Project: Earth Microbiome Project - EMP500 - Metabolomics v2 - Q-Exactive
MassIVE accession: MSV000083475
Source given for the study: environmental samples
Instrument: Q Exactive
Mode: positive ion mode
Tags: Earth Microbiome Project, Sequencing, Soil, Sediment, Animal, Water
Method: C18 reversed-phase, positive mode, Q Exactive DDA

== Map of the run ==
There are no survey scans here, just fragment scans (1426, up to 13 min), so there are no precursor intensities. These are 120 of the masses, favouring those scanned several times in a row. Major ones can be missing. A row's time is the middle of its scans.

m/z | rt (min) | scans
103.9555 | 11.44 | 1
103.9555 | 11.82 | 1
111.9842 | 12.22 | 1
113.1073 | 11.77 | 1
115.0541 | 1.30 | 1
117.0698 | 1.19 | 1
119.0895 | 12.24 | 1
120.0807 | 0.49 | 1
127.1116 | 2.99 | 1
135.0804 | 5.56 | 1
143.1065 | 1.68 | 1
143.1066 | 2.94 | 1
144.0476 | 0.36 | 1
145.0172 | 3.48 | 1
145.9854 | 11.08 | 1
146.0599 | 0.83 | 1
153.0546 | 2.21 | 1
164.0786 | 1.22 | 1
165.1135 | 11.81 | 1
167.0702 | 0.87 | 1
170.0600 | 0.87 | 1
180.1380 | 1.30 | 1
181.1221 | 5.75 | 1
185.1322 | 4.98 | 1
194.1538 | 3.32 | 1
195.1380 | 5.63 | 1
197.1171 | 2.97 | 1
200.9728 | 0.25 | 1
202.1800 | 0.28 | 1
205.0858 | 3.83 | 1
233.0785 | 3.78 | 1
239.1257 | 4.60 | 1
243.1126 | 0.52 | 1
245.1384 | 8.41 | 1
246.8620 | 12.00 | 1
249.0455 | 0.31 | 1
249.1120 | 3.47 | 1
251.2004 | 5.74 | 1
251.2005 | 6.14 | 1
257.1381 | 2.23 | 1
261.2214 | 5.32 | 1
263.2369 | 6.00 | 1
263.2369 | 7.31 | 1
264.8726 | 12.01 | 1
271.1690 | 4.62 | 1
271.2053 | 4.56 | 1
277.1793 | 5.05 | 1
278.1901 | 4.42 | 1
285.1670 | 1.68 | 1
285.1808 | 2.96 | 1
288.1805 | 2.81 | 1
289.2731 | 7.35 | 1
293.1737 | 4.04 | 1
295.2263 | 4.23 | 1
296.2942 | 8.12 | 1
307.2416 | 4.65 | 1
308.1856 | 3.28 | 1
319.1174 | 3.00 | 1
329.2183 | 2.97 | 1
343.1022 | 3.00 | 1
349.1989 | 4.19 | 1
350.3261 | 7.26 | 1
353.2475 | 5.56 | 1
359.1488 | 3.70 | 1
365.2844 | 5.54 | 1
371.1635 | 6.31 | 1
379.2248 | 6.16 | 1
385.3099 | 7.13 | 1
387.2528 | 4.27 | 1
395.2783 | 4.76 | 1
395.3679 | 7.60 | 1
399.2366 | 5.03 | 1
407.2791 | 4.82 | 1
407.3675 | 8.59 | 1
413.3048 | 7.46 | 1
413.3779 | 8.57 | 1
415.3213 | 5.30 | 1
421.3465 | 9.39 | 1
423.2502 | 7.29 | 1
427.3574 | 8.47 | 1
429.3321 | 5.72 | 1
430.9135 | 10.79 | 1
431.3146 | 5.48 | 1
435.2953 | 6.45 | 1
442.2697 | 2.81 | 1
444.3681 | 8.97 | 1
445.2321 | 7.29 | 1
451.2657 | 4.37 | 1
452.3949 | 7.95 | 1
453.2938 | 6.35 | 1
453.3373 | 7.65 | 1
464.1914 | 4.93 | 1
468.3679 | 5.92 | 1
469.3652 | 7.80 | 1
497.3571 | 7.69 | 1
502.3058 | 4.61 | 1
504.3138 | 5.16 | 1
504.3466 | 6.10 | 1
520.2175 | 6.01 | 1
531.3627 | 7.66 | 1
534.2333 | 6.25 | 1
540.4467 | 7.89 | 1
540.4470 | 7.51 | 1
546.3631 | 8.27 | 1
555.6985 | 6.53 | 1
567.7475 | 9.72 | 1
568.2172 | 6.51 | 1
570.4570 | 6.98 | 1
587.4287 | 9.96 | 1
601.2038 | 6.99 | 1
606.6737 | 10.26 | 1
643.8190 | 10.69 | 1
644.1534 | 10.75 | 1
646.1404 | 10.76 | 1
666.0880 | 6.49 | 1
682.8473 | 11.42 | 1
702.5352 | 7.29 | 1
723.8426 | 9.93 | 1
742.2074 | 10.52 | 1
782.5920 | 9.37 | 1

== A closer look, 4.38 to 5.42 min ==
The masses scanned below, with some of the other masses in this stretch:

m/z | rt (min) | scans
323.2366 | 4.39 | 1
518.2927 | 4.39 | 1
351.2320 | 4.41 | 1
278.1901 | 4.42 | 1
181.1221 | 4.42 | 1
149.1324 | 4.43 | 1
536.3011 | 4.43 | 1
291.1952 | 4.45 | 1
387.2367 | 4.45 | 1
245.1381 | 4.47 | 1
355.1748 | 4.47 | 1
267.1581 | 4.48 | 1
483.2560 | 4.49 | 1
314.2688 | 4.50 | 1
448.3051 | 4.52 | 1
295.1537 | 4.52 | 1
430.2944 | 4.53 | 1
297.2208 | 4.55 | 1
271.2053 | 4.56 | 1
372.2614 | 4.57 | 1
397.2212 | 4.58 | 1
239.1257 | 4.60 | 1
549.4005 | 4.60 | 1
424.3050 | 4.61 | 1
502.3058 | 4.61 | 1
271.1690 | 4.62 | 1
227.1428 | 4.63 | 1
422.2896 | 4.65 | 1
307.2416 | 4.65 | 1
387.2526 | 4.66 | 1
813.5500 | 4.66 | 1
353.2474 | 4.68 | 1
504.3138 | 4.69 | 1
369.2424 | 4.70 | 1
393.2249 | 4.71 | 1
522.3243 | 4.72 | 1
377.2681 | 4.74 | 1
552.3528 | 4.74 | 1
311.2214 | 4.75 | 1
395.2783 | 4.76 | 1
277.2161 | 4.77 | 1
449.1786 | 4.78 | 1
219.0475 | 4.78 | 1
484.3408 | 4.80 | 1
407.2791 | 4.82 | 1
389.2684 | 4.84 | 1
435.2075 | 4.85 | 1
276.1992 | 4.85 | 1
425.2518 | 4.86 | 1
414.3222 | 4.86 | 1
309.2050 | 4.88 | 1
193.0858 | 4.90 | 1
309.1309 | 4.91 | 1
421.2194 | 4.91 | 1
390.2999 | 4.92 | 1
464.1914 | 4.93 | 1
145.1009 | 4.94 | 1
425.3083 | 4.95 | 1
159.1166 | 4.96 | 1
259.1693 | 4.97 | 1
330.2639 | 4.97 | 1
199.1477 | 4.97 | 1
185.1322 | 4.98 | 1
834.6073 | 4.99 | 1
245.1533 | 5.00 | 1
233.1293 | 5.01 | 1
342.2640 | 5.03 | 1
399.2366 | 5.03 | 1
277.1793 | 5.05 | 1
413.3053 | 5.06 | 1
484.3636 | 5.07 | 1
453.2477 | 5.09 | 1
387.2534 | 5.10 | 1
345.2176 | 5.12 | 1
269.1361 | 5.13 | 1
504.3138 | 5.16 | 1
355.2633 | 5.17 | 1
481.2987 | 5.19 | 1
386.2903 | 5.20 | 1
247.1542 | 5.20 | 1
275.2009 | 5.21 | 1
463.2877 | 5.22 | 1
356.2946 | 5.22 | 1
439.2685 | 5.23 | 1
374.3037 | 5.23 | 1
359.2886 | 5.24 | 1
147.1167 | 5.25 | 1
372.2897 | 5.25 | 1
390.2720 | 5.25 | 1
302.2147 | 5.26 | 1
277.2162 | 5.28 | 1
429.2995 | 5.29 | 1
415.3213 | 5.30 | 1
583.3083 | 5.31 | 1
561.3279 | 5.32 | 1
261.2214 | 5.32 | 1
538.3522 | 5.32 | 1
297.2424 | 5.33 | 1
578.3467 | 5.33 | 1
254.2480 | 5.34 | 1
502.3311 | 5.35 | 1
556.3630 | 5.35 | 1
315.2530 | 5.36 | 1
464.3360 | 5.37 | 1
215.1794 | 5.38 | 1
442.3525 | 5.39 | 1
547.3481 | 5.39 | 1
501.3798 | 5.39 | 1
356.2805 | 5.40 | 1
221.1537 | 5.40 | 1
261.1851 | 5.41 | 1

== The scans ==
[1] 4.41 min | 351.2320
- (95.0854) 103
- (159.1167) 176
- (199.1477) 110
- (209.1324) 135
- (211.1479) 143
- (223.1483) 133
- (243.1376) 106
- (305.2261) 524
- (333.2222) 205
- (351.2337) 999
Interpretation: Ion formula C24H31O2+; adduct and structure open. Confidence 1.00. Likely class: Steroids and steroid derivatives. May be an in-source fragment.
Peak formulas, by exact mass:
  95.0854 C7H11+
  159.1167 C12H15+
  199.1477 C15H19+
  209.1324 C16H17+
  211.1479 C16H19+
  223.1483 C17H19+
  243.1376 C16H19O2+
  305.2261 C23H29+ (loss of CH2O2)
  333.2222 C24H29O+ (loss of H2O)
  351.2337 C24H31O2+ precursor

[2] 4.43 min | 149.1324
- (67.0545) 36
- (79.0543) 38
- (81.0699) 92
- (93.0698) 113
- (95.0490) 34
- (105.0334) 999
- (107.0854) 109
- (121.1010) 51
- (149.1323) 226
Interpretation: Ion formula C11H17+; adduct and structure open.

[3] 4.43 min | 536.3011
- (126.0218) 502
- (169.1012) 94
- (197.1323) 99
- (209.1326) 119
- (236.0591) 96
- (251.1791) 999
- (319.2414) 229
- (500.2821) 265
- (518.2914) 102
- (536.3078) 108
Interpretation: Precursor loses H2O to 518.2914. By mass alone: 169.1012 C13H13+. Formula candidates: C27H47NNaO6S+, score 0.46. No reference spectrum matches.

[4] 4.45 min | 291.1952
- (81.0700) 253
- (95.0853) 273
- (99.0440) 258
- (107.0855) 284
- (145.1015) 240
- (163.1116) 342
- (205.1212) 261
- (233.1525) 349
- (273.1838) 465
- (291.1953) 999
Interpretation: Ion formula C18H27O3+; adduct and structure open. Confidence 1.00.
Peak formulas, by exact mass:
  81.0700 C6H9+
  95.0853 C7H11+
  99.0440 C5H7O2+
  107.0855 C8H11+
  145.1015 C11H13+
  163.1116 C11H15O+
  233.1525 C15H21O2+ (loss of C3H6O)
  291.1953 C18H27O3+ precursor

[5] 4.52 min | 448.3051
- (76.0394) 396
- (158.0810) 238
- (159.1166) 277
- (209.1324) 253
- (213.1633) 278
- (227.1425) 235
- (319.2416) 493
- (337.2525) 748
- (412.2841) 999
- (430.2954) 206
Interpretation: Level 2: glycocholic acid | C26H43NO6 | [M+H-H2O]+ | CC(CCC(=O)NCC(=O)O)C1CCC2C3C(O)CC4CC(O)CCC4(C)C3CC(O)C12C Stereochemistry is not determined. Class: Steroids and steroid derivatives.
Peak formulas, by exact mass:
  76.0394 C2H6NO2+
  158.0810 C7H12NO3+ (*C(C)CCC(=O)NCC(=O)O)
  159.1166 C12H15+
  209.1324 C16H17+
  213.1633 C16H21+
  227.1425 C16H19O+
  319.2416 C24H31+
  337.2525 C24H33O+
  412.2841 C26H38NO3+ (loss of 2 H2O)
  430.2954 C26H40NO4+ (loss of H2O)

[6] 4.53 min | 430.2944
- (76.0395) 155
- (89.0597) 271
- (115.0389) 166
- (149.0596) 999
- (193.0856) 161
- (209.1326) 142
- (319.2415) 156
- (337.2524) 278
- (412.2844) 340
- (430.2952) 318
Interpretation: Elutes with scan 5, and the two masses fit one molecule, C26H43NO6, as [M+H-H2O]+ there and [M+H-2H2O]+ here. So this ion is probably C26H40NO4+.
Peak formulas, by exact mass:
  76.0395 C2H6NO2+
  115.0389 C5H7O3+
  149.0596 C9H9O2+
  193.0856 C11H13O3+
  209.1326 C16H17+
  319.2415 C24H31+
  337.2524 C24H33O+ (loss of C2H7NO3)
  412.2844 C26H38NO3+ (loss of H2O)
  430.2952 C26H40NO4+ precursor

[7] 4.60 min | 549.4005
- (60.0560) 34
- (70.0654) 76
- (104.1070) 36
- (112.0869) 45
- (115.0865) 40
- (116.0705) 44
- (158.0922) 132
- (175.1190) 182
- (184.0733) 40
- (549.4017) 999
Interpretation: Likely formula C30H52N4O5 ([M+H]+, ion C30H53N4O5+). Confidence 0.97. Likely class: Steroids and steroid derivatives.
Peak formulas, by exact mass:
  70.0654 C4H8N+
  104.1070 C5H14NO+
  112.0869 C5H10N3+
  115.0865 C5H11N2O+
  116.0705 C5H10NO2+
  158.0922 C6H12N3O2+
  175.1190 C6H15N4O2+
  549.4017 C30H53N4O5+ precursor
Structure candidates for C30H52N4O5 [M+H]+, most likely first:
  0.10 Arg-DCA, CC(CCC(=O)NC(CCCNC(=N)N)C(=O)O)C1CCC2C3CCC4CC(O)CCC4(C)C3CC(O)C12C
  0.08 Arg-UDCA, CC(CCC(=O)NC(CCCNC(=N)N)C(=O)O)C1CCC2C3C(O)CC4CC(O)CCC4(C)C3CCC12C
  0.82 other

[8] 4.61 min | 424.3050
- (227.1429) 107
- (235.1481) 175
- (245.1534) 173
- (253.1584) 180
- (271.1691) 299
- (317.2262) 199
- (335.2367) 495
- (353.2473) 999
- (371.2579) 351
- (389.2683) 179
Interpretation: [M+NH4]+ of C24H38O5; best candidate, uncertain: 7-Ketodeoxycholic acid, CC(CCC(=O)O)C1CCC2C3C(=O)CC4CC(O)CCC4(C)C3CC(O)C12C. Confidence 0.66.
Peak formulas, by exact mass:
  227.1429 C16H19O+
  335.2367 C24H31O+
  353.2473 C24H33O2+
  371.2579 C24H35O3+ (loss of 2 H2O + NH3)
  389.2683 C24H37O4+ (loss of H2O + NH3)
Structure candidates for C24H38O5 [M+NH4]+, most likely first:
  0.66 7-Ketodeoxycholic acid, CC(CCC(=O)O)C1CCC2C3C(=O)CC4CC(O)CCC4(C)C3CC(O)C12C
  0.34 other

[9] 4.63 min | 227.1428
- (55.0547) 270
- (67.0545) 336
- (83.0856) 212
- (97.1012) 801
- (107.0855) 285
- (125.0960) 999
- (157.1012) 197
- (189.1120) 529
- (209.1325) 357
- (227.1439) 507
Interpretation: Ion formula C16H19O+; adduct and structure open. Confidence 0.97.
Peak formulas, by exact mass:
  55.0547 C4H7+
  67.0545 C5H7+
  83.0856 C6H11+
  97.1012 C7H13+
  107.0855 C8H11+
  125.0960 C8H13O+
  157.1012 C12H13+ (loss of C4H6O)
  209.1325 C16H17+ (loss of H2O)
  227.1439 C16H19O+ precursor

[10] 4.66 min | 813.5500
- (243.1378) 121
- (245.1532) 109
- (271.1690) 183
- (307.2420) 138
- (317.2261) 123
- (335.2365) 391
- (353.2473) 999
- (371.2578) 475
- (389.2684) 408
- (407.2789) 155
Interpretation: Elutes with scan 8, and the two masses fit one molecule, C24H38O5, as [M+NH4]+ there and [2M+H]+ here. The ion is then C48H77O10+.
Peak formulas, by exact mass:
  243.1378 C16H19O2+
  245.1532 C16H21O2+
  271.1690 C18H23O2+
  307.2420 C23H31+
  317.2261 C24H29+
  335.2365 C24H31O+
  353.2473 C24H33O2+
  371.2578 C24H35O3+
  389.2684 C24H37O4+
  407.2789 C24H39O5+

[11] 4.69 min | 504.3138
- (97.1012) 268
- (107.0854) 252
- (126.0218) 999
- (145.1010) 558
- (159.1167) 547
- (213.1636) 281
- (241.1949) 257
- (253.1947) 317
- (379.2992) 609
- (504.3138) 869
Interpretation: The ion is best explained as C29H46NO4S+.
Peak formulas, by exact mass:
  97.1012 C7H13+
  107.0854 C8H11+
  126.0218 C2H8NO3S+
  145.1010 C11H13+
  159.1167 C12H15+
  213.1636 C16H21+
  241.1949 C18H25+
  253.1947 C19H25+
  379.2992 C27H39O+
  504.3138 C29H46NO4S+ precursor

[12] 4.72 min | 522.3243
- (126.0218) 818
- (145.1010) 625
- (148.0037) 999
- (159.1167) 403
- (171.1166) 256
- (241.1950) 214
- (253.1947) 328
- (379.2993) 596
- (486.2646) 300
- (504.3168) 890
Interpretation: Likely formula C29H51NO7S ([M+H-2H2O]+, ion C29H48NO5S+). Confidence 0.72. Likely class: Steroids and steroid derivatives. This scan alone may not settle the call.
Peak formulas, by exact mass:
  126.0218 C2H8NO3S+
  145.1010 C11H13+
  159.1167 C12H15+
  171.1166 C13H15+
  241.1950 C18H25+
  253.1947 C19H25+
  379.2993 C27H39O+
Structure candidates for C29H51NO7S [M+H-2H2O]+, most likely first:
  0.10 CC(CCC(O)C(C)C(=O)NCCS(=O)(=O)O)C1CCC2C3C(O)CC4CC(O)CCC4(C)C3CCC12C (in silico)
  0.90 other

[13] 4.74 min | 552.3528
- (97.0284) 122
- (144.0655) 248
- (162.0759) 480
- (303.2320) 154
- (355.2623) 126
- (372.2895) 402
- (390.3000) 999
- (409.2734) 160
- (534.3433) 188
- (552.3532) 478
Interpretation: Ion formula C30H50NO8+; adduct and structure open. Confidence 0.91.
Peak formulas, by exact mass:
  97.0284 C5H5O2+
  144.0655 C6H10NO3+
  162.0759 C6H12NO4+
  303.2320 C20H31O2+
  355.2623 C24H35O2+
  372.2895 C24H38NO2+
  390.3000 C24H40NO3+
  409.2734 C27H37O3+
  534.3433 C30H48NO7+ (loss of H2O)
  552.3532 C30H50NO8+ precursor

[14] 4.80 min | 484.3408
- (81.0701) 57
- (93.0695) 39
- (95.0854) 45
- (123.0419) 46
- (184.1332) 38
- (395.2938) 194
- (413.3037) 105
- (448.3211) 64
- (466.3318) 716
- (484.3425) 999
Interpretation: Best ion formula, uncertain: C30H46NO4+. Confidence 0.54.
Peak formulas, by exact mass:
  81.0701 C6H9+
  93.0695 C7H9+
  95.0854 C7H11+
  184.1332 C10H18NO2+
  395.2938 C27H39O2+ (loss of C3H7NO2)
  413.3037 C27H41O3+ (loss of C3H5NO)
  448.3211 C30H42NO2+ (loss of 2 H2O)
  466.3318 C30H44NO3+ (loss of H2O)
  484.3425 C30H46NO4+ precursor

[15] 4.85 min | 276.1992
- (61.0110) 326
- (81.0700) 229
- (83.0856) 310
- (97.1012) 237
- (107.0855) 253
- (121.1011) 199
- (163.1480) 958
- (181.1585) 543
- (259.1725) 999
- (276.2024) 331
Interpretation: Best formula C14H29NO2S as [M+H]+; not identified further.
Peak formulas, by exact mass:
  61.0110 C2H5S+
  81.0700 C6H9+
  83.0856 C6H11+
  97.1012 C7H13+
  107.0855 C8H11+
  121.1011 C9H13+
  163.1480 C12H19+
  181.1585 C12H21O+
  259.1725 C14H27O2S+ (loss of NH3)
  276.2024 C14H30NO2S+ precursor

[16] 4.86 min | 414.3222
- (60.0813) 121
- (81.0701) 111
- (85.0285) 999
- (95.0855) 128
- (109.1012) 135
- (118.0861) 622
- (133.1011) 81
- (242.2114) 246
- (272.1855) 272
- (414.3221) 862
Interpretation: acylcarnitine; CAR 16:1;O; C23H43NO5; [M+H]+.
Peak formulas, by exact mass:
  60.0813 C3H10N+
  81.0701 C6H9+
  85.0285 C4H5O2+
  95.0855 C7H11+
  109.1012 C8H13+
  118.0861 C5H12NO2+
  133.1011 C10H13+
  242.2114 C14H28NO2+
  272.1855 C14H26NO4+
  414.3221 C23H44NO5+ precursor

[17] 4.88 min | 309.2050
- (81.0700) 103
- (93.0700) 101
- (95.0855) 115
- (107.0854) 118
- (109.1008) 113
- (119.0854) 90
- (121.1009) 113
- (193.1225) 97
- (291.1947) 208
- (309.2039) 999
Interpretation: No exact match. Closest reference: FA 18:3;O2 ([M+H-H2O]+ 293.2111), shifted by +15.9949 (+O). 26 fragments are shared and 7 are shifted. That gives C18H29O4+. Most simply an extra oxygen (hydroxylated or oxidized form), position undetermined. The link is tentative.
Peak formulas, by exact mass:
  81.0700 C6H9+
  93.0700 C7H9+
  95.0855 C7H11+
  107.0854 C8H11+
  109.1008 C8H13+
  119.0854 C9H11+
  121.1009 C9H13+
  193.1225 C12H17O2+
  291.1947 C18H27O3+ (loss of H2O)
  309.2039 C18H29O4+ precursor

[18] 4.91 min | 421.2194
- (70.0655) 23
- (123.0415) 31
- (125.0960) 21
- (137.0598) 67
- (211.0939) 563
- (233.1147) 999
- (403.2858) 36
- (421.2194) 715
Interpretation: Likely formula C21H34O7 ([M+Na]+, ion C21H34NaO7+). Confidence 0.96.
Peak formulas, by exact mass:
  137.0598 C8H9O2+
  211.0939 C9H16NaO4+
  233.1147 C12H18NaO3+
  421.2194 C21H34NaO7+ precursor

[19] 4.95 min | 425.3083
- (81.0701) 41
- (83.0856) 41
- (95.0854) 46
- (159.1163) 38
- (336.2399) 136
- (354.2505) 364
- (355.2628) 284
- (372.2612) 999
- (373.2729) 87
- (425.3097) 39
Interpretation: Ion formula C24H42NO5+; adduct and structure open. The selected precursor is its M+1 isotope peak.

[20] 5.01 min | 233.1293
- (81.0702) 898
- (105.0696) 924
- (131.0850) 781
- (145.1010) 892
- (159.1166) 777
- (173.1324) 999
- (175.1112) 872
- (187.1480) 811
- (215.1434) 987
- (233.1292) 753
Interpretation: Best ion formula, uncertain: C13H17N2O2+. This scan alone may not settle the call. Confidence 0.71.
Peak formulas, by exact mass:
  81.0702 C6H9+
  105.0696 C8H9+
  131.0850 C10H11+
  145.1010 C11H13+ (loss of C2H4N2O2)
  159.1166 C12H15+ (loss of CH2N2O2)
  175.1112 C12H15O+ (loss of CH2N2O)
  233.1292 C13H17N2O2+ precursor

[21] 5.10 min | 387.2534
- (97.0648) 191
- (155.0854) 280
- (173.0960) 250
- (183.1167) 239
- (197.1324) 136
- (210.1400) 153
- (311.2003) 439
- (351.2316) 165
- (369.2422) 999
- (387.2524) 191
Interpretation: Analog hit: Corticosterone | CC12CCC(=O)C=C1CCC1C2C(O)CC2(C)C(C(=O)CO)CCC12 | [M+H-H2O]+ | delta +58.0419 | +C3H6O. (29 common, 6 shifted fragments) That gives C24H35O4+. Treat the relationship as a lead only.
Peak formulas, by exact mass:
  97.0648 C6H9O+
  155.0854 C12H11+
  173.0960 C12H13O+
  183.1167 C14H15+
  197.1324 C15H17+
  311.2003 C21H27O2+ (loss of C3H8O2)
  351.2316 C24H31O2+ (loss of 2 H2O)
  369.2422 C24H33O3+ (loss of H2O)
  387.2524 C24H35O4+ precursor

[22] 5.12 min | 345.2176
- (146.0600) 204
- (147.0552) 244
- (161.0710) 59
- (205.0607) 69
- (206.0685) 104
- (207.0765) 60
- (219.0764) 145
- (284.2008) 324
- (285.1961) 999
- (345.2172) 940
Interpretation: Likely formula C20H28N2O3 ([M+H]+, ion C20H29N2O3+). Confidence 0.86.
Peak formulas, by exact mass:
  146.0600 C9H8NO+
  147.0552 C8H7N2O+
  161.0710 C9H9N2O+
  205.0607 C10H9N2O3+
  206.0685 C10H10N2O3+•
  207.0765 C10H11N2O3+
  219.0764 C11H11N2O3+
  284.2008 C19H26NO+ (loss of CH3NO2)
  285.1961 C18H25N2O+ (loss of C2H4O2)
  345.2172 C20H29N2O3+ precursor

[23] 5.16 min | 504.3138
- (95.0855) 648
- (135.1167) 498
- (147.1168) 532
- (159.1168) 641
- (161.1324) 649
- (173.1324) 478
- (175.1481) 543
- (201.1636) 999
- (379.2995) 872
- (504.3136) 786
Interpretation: Best ion formula, uncertain: C29H46NO4S+. Another ion of the same compound would help confirm this. Confidence 0.89.
Peak formulas, by exact mass:
  95.0855 C7H11+
  135.1167 C10H15+
  147.1168 C11H15+
  159.1168 C12H15+
  161.1324 C12H17+
  173.1324 C13H17+
  175.1481 C13H19+
  201.1636 C15H21+
  379.2995 C27H39O+
  504.3136 C29H46NO4S+ precursor

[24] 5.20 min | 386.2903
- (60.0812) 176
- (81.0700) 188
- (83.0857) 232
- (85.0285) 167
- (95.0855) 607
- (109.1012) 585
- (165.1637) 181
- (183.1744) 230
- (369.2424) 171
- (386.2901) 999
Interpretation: Ion formula C21H40NO5+; adduct and structure open. Confidence 1.00.
Peak formulas, by exact mass:
  60.0812 C3H10N+
  81.0700 C6H9+
  83.0857 C6H11+
  85.0285 C4H5O2+
  95.0855 C7H11+
  109.1012 C8H13+
  165.1637 C12H21+
  183.1744 C12H23O+
  386.2901 C21H40NO5+ precursor

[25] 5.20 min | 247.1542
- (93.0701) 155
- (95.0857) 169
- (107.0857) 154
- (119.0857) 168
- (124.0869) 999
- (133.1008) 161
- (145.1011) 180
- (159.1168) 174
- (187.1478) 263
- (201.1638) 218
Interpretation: Likely formula C12H22O5 ([M+H]+, ion C12H23O5+). This scan alone may not settle the call. Confidence 0.83.
Peak formulas, by exact mass:
  93.0701 C7H9+
  95.0857 C7H11+
  107.0857 C8H11+
  119.0857 C9H11+
  133.1008 C10H13+
  145.1011 C11H13+
Structure candidates for C12H22O5 [M+H]+, most likely first:
  0.21 dibutyl (s)-malate, CCCCOC(=O)CC(O)C(=O)OCCCC
  0.79 other

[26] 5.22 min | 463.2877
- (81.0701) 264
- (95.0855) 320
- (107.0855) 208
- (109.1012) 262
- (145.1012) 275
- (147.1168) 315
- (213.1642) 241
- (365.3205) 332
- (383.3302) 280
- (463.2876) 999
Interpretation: Likely formula C27H46O6S ([M+H-2H2O]+, ion C27H43O4S+). Confidence 0.89. Likely class: Steroids and steroid derivatives.
Peak formulas, by exact mass:
  81.0701 C6H9+
  95.0855 C7H11+
  107.0855 C8H11+
  109.1012 C8H13+
  145.1012 C11H13+
  147.1168 C11H15+
  213.1642 C16H21+
  365.3205 C27H41+ (loss of H2O4S)
  383.3302 C27H43O+ (loss of SO3)
  463.2876 C27H43O4S+ precursor

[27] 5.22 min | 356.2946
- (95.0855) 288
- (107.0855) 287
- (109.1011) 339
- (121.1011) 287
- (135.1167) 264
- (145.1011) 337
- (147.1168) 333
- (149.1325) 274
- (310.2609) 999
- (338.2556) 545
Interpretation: Best ion formula, uncertain: C24H38NO+. Confidence 0.68.
Peak formulas, by exact mass:
  95.0855 C7H11+
  107.0855 C8H11+
  109.1011 C8H13+
  121.1011 C9H13+
  135.1167 C10H15+
  145.1011 C11H13+
  147.1168 C11H15+
  149.1325 C11H17+
Structure candidates, most likely first:
  0.39 CC(CCC(N)=O)C1CCC2C3CCC4CC(O)CCC4(C)C3CC(O)C12C as [M+H-2H2O]+
  0.03 CC(CCC(N)=O)C1CCC2C3CC=C4CC(O)CCC4(C)C3CCC12C as [M+H-H2O]+
  0.58 other

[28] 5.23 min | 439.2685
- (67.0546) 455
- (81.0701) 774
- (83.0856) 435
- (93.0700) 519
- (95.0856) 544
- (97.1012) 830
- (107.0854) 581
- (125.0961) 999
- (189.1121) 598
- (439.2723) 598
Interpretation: Formula candidates: C24H39O7+, score 0.86. The first would be C24H38O7 as [M+H]+. Under C24H39O7+: assigned product ions: 189.1121 C9H17O4+, 125.0961 C8H13O+, 107.0854 C8H11+, 97.1012 C7H13+, 95.0856 C7H11+, 93.0700 C7H9+, 83.0856 C6H11+, 81.0701 C6H9+, 67.0546 C5H7+. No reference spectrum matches.

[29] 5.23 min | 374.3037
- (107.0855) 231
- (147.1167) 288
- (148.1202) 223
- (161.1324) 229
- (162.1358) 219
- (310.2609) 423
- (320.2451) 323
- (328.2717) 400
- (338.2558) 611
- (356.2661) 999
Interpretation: Best ion formula, uncertain: C24H40NO2+. This scan alone may not settle the call. Some main peaks are unassigned, so the spectrum may be mixed.

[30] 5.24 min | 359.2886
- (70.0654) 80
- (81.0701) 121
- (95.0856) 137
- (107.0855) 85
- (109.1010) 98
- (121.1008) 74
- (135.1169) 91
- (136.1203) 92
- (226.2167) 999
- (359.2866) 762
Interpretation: By mass alone: 135.1169 C10H15+, 121.1008 C9H13+, 109.1010 C8H13+, 107.0855 C8H11+, 95.0856 C7H11+, 81.0701 C6H9+, 70.0654 C4H8N+. No formula scored well. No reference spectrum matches.

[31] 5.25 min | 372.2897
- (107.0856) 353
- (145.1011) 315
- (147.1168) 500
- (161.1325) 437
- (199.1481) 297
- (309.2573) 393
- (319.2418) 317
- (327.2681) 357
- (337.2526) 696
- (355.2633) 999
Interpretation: Ion formula C24H38NO2+; adduct and structure open. Confidence 1.00. Likely class: Steroids and steroid derivatives.
Peak formulas, by exact mass:
  107.0856 C8H11+
  145.1011 C11H13+
  147.1168 C11H15+
  161.1325 C12H17+
  199.1481 C15H19+
  309.2573 C23H33+ (loss of CH5NO2)
  319.2418 C24H31+ (loss of 2 H2O + NH3)
  327.2681 C23H35O+ (loss of CH3NO)
  337.2526 C24H33O+ (loss of H2O + NH3)
  355.2633 C24H35O2+ (loss of NH3)

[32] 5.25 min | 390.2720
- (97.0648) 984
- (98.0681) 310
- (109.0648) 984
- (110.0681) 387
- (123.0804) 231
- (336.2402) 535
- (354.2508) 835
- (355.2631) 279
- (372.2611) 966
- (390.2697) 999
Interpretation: Likely formula C24H36O4 ([M+H]+, ion C24H37O4+). Confidence 0.75. Likely class: Steroids and steroid derivatives. The selected precursor is its M+1 isotope peak.

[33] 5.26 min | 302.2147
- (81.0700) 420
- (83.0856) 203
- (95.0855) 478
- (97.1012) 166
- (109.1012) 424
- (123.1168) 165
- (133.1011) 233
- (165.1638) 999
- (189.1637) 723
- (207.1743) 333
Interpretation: Best ion formula, uncertain: C16H32NO2S+. Confidence 0.81.
Peak formulas, by exact mass:
  81.0700 C6H9+
  83.0856 C6H11+
  95.0855 C7H11+
  97.1012 C7H13+
  109.1012 C8H13+
  123.1168 C9H15+
  133.1011 C10H13+
  165.1638 C12H21+
  189.1637 C14H21+
  207.1743 C14H23O+

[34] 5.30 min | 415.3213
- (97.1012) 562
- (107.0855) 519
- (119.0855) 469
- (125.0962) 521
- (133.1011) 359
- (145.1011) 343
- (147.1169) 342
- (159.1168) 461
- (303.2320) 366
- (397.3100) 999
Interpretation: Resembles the [M+H-H2O]+ spectrum of cholestan-6-oxo-3,5-diol (LMST01010126) (CC(C)CCCC(C)C1CCC2C3CC(=O)C4(O)CC(O)CCC4(C)C3CCC12C, m/z 401.3414); the precursor differs by +O -H2. (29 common, 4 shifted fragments) That gives C27H43O3+. The link is tentative.
Peak formulas, by exact mass:
  97.1012 C7H13+
  107.0855 C8H11+
  119.0855 C9H11+
  125.0962 C8H13O+
  133.1011 C10H13+
  145.1011 C11H13+
  147.1169 C11H15+
  159.1168 C12H15+
  397.3100 C27H41O2+ (loss of H2O)

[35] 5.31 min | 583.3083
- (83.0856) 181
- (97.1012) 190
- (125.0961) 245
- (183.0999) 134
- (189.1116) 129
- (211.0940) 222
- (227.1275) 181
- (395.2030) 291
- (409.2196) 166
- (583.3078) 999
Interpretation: Best ion formula, uncertain: C28H48NaO11+. Confidence 0.57.
Peak formulas, by exact mass:
  83.0856 C6H11+
  97.1012 C7H13+
  125.0961 C8H13O+
  183.0999 C8H16NaO3+
  189.1116 C9H17O4+
  211.0940 C9H16NaO4+
  227.1275 C12H19O4+
  395.2030 C19H32NaO7+
  409.2196 C20H34NaO7+
  583.3078 C28H48NaO11+ precursor

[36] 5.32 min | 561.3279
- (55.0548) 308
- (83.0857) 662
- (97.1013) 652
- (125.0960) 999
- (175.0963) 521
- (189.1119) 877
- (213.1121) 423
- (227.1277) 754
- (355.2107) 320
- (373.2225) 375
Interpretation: Best ion formula, uncertain: C28H49O11+.
Peak formulas, by exact mass:
  55.0548 C4H7+
  83.0857 C6H11+
  97.1013 C7H13+
  125.0960 C8H13O+
  175.0963 C8H15O4+
  189.1119 C9H17O4+
  213.1121 C11H17O4+
  227.1277 C12H19O4+
  355.2107 C19H31O6+
  373.2225 C19H33O7+

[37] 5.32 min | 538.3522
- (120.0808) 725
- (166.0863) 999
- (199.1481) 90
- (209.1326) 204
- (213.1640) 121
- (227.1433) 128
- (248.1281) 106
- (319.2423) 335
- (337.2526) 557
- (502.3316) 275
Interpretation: Ion formula C33H48NO5+; adduct and structure open. Confidence 1.00. Likely class: Steroids and steroid derivatives.
Peak formulas, by exact mass:
  120.0808 C8H10N+
  166.0863 C9H12NO2+
  199.1481 C15H19+
  209.1326 C16H17+
  213.1640 C16H21+
  227.1433 C16H19O+
  248.1281 C14H18NO3+
  319.2423 C24H31+
  337.2526 C24H33O+
  502.3316 C33H44NO3+ (loss of 2 H2O)

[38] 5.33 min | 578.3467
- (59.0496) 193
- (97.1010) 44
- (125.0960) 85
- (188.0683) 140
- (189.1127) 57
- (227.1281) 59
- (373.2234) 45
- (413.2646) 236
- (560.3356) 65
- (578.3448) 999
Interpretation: Ion formula C33H49NNaO6+; adduct and structure open. Confidence 0.91. Likely class: Steroids and steroid derivatives. Another ion of the same compound would help confirm this.
Peak formulas, by exact mass:
  59.0496 C3H7O+
  97.1010 C7H13+
  125.0960 C8H13O+
  188.0683 C9H11NNaO2+
  189.1127 C9H17O4+
  227.1281 C12H19O4+
  560.3356 C33H47NNaO5+ (loss of H2O)
  578.3448 C33H49NNaO6+ precursor

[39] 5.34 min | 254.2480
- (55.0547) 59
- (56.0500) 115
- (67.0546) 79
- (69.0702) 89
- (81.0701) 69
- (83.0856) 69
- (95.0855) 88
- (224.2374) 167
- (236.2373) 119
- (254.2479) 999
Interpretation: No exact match. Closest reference: SPB 18:1;O2 ([M+H-H2O]+ 282.2791), shifted by -28.0313 (-C2H4). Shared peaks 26, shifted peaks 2. Ion formula C16H32NO+. The scaffold is a hypothesis.
Peak formulas, by exact mass:
  55.0547 C4H7+
  56.0500 C3H6N+
  67.0546 C5H7+
  69.0702 C5H9+
  81.0701 C6H9+
  83.0856 C6H11+
  95.0855 C7H11+
  224.2374 C15H30N+ (loss of CH2O)
  236.2373 C16H30N+ (loss of H2O)
  254.2479 C16H32NO+ precursor

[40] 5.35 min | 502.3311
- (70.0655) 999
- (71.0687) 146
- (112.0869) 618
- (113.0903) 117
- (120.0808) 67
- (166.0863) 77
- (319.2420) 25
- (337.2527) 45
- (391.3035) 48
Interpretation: Ion formula C33H44NO3+; adduct and structure open. Another ion of the same compound would help confirm this. Confidence 0.92.
Peak formulas, by exact mass:
  70.0655 C4H8N+
  120.0808 C8H10N+
  166.0863 C9H12NO2+
  337.2527 C24H33O+

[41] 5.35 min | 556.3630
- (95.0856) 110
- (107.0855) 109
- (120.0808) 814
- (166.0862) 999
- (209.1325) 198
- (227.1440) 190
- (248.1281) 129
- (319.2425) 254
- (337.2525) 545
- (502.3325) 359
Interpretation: [M+H]+ of Phe-CA (C33H49NO6); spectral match. CC(CCC(=O)NC(Cc1ccccc1)C(=O)O)C1CCC2C3C(O)CC4CC(O)CCC4(C)C3CC(O)C12C Regioisomers cannot be ruled out by MS2.
Peak formulas, by exact mass:
  95.0856 C7H11+
  107.0855 C8H11+
  120.0808 C8H10N+ phenylalanine immonium
  166.0862 C9H12NO2+ (*NC(Cc1ccccc1)C(=O)O)
  209.1325 C16H17+
  248.1281 C14H18NO3+ (*C(C)CCC(=O)NC(Cc1ccccc1)C(=O)O)
  319.2425 C24H31+
  337.2525 C24H33O+
  502.3325 C33H44NO3+ (loss of 3 H2O)

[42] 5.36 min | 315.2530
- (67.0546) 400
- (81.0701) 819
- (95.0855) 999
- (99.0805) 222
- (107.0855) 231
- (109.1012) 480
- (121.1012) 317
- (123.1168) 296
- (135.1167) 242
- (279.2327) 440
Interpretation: Likely formula C18H34O4 ([M+H]+, ion C18H35O4+). Confidence 0.80.
Peak formulas, by exact mass:
  67.0546 C5H7+
  81.0701 C6H9+
  95.0855 C7H11+
  99.0805 C6H11O+
  107.0855 C8H11+
  109.1012 C8H13+
  121.1012 C9H13+
  123.1168 C9H15+
  135.1167 C10H15+
  279.2327 C18H31O2+ (loss of 2 H2O)
Structure candidates for C18H34O4 [M+H]+, most likely first:
  0.10 18-hydroxy-(9,10)-epoxy-octadecanoate, O=C(O)CCCCCCCC1OC1CCCCCCCCO
  0.90 other

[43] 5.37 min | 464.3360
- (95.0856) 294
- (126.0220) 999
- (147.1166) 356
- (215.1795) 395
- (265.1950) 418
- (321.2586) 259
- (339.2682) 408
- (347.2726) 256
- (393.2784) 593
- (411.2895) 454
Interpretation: Best ion formula, uncertain: C25H47NNaO5+. Another ion of the same compound would help confirm this. Confidence 0.83.
Peak formulas, by exact mass:
  95.0856 C7H11+
  147.1166 C11H15+
  215.1795 C16H23+
  321.2586 C24H33+
  339.2682 C24H35O+

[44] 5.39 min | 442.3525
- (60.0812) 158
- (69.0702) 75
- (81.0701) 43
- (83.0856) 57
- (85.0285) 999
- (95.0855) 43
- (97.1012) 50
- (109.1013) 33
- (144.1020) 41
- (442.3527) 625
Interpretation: acylcarnitine; CAR 18:1;O; C25H47NO5; [M+H]+.
Peak formulas, by exact mass:
  60.0812 C3H10N+
  69.0702 C5H9+
  81.0701 C6H9+
  83.0856 C6H11+
  85.0285 C4H5O2+
  95.0855 C7H11+
  97.1012 C7H13+
  144.1020 C7H14NO2+
  442.3527 C25H48NO5+ precursor

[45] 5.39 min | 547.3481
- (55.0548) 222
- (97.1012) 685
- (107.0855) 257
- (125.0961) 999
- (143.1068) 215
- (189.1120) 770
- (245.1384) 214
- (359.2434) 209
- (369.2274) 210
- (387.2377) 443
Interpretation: Likely formula C28H50O10 ([M+H]+, ion C28H51O10+). Confidence 0.83.
Peak formulas, by exact mass:
  55.0548 C4H7+
  97.1012 C7H13+
  107.0855 C8H11+
  125.0961 C8H13O+
  143.1068 C8H15O2+
  189.1120 C9H17O4+
  245.1384 C12H21O5+
  359.2434 C19H35O6+
  369.2274 C20H33O6+
  387.2377 C20H35O7+

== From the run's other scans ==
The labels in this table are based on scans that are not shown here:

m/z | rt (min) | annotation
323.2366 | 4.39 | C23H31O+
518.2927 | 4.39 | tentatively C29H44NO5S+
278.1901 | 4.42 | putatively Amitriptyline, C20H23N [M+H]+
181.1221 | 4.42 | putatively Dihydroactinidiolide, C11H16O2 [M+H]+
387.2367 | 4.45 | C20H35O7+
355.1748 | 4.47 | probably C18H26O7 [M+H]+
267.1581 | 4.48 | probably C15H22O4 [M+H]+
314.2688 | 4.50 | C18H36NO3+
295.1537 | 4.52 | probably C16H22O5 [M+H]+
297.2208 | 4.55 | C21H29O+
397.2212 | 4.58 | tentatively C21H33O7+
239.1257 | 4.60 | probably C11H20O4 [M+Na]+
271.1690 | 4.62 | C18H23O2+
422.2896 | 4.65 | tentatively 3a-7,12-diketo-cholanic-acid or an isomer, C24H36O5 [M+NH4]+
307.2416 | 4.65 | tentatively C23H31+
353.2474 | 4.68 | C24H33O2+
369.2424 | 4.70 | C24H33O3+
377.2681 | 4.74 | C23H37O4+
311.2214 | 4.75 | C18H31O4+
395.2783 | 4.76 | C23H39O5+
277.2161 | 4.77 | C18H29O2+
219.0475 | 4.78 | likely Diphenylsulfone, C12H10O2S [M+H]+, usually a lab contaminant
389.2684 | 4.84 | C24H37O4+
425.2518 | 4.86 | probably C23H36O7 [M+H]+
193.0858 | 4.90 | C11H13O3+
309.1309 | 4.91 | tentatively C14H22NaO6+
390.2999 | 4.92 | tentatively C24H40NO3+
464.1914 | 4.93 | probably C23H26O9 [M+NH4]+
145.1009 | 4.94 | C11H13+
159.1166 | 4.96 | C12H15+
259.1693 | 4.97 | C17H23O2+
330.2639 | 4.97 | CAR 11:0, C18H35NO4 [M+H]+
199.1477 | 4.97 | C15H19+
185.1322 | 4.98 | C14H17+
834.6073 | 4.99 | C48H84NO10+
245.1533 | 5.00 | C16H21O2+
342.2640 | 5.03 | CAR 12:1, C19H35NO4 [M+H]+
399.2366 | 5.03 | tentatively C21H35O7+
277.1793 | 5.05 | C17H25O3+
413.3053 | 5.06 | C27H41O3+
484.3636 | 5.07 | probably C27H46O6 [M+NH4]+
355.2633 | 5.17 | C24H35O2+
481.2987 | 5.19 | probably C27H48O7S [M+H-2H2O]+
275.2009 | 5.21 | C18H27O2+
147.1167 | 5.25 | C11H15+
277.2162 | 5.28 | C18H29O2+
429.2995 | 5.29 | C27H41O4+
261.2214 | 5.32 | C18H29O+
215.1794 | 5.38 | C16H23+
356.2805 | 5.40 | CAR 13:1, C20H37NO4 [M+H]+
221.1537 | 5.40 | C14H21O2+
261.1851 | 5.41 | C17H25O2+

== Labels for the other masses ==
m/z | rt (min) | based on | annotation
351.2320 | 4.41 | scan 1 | C24H31O2+
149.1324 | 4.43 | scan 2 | probably C11H17+
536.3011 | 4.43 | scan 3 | not assigned
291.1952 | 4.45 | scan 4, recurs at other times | C18H27O3+ (perhaps background, or a peak's tail)
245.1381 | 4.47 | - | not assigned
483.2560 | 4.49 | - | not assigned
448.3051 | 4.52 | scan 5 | putatively glycocholic acid, C26H43NO6 [M+H-H2O]+
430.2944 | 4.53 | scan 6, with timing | probably [M+H-2H2O]+ of the molecule that gives 448.3051 (putatively glycocholic acid)
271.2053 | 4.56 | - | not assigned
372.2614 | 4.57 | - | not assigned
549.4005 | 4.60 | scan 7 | probably C30H52N4O5 [M+H]+
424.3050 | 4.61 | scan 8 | tentatively 7-Ketodeoxycholic acid, C24H38O5 [M+NH4]+
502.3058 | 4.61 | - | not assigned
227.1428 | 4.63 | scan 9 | C16H19O+
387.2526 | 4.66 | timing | probably [M+H-H2O]+ of the molecule that gives 422.2896 (tentatively 3a-7,12-diketo-cholanic-acid or an isomer)
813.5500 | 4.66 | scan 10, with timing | probably [2M+H]+ of the molecule that gives 424.3050 (tentatively 7-Ketodeoxycholic acid)
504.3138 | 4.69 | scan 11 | C29H46NO4S+
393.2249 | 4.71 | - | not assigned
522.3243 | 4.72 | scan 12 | probably C29H51NO7S [M+H-2H2O]+
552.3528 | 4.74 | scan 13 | C30H50NO8+
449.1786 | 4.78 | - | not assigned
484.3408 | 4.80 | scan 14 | tentatively C30H46NO4+
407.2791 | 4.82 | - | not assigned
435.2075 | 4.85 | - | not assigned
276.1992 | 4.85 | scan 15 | probably C14H29NO2S [M+H]+
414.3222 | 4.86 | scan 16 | CAR 16:1;O, C23H43NO5 [M+H]+
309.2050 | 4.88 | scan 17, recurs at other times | C18H29O4+ (perhaps background, or a peak's tail)
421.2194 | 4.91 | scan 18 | probably C21H34O7 [M+Na]+
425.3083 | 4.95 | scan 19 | perhaps an isotope peak of C24H42NO5+
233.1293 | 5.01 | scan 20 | tentatively C13H17N2O2+
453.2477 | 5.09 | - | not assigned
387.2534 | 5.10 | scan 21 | C24H35O4+
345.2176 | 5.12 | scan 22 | probably C20H28N2O3 [M+H]+
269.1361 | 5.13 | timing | probably [M+Na]+ of the molecule that gives 247.1542 (C12H22O5)
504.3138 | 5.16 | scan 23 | tentatively C29H46NO4S+
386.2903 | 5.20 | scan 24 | C21H40NO5+
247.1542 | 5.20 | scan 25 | probably C12H22O5 [M+H]+
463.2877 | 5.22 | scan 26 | probably C27H46O6S [M+H-2H2O]+
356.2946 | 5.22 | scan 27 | tentatively C24H38NO+
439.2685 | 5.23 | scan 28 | not assigned
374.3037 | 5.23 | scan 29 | tentatively C24H40NO2+ (the spectrum may be mixed)
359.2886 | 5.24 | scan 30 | not assigned
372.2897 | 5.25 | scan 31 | C24H38NO2+
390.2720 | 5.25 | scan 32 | perhaps an isotope peak of C24H37O4+
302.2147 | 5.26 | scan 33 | tentatively C16H32NO2S+
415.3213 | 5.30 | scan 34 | C27H43O3+
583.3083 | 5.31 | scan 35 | tentatively C28H48NaO11+
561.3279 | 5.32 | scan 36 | tentatively C28H49O11+
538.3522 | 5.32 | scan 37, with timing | probably [M+H-H2O]+ of the molecule that gives 556.3630 (putatively Phe-CA)
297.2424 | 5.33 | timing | probably [M+H-H2O]+ of the molecule that gives 315.2530 (C18H34O4)
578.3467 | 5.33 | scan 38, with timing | probably [M+Na]+ of the molecule that gives 556.3630 (putatively Phe-CA)
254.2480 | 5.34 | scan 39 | C16H32NO+
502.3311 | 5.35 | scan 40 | probably C33H44NO3+
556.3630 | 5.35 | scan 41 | putatively Phe-CA, C33H49NO6 [M+H]+
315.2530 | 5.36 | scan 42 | probably C18H34O4 [M+H]+
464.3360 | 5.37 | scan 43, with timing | probably [M+Na]+ of the molecule that gives 442.3525 (CAR 18:1;O)
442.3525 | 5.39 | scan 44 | CAR 18:1;O, C25H47NO5 [M+H]+
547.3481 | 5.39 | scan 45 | probably C28H50O10 [M+H]+
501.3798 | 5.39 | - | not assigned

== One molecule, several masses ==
- At 4.52 min, 2 masses probably come from one molecule, putatively glycocholic acid (C26H43NO6): 448.3051 [M+H-H2O]+ and 430.2944 [M+H-2H2O]+.
- At 4.61 min, 2 masses probably come from one molecule, tentatively 7-Ketodeoxycholic acid (C24H38O5): 424.3050 [M+NH4]+ and 813.5500 [2M+H]+.
- At 4.65 min, 2 masses probably come from one molecule, tentatively 3a-7,12-diketo-cholanic-acid or an isomer (C24H36O5): 422.2896 [M+NH4]+ and 387.2526 [M+H-H2O]+.
- At 5.20 min, 2 masses probably come from one molecule, C12H22O5: 247.1542 [M+H]+ and 269.1361 [M+Na]+.
- At 5.35 min, 3 masses probably come from one molecule, putatively Phe-CA (C33H49NO6): 556.3630 [M+H]+, 578.3467 [M+Na]+ and 538.3522 [M+H-H2O]+.
- At 5.36 min, 2 masses probably come from one molecule, C18H34O4: 315.2530 [M+H]+ and 297.2424 [M+H-H2O]+.
- At 5.39 min, 2 masses probably come from one molecule, CAR 18:1;O (C25H47NO5): 442.3525 [M+H]+ and 464.3360 [M+Na]+.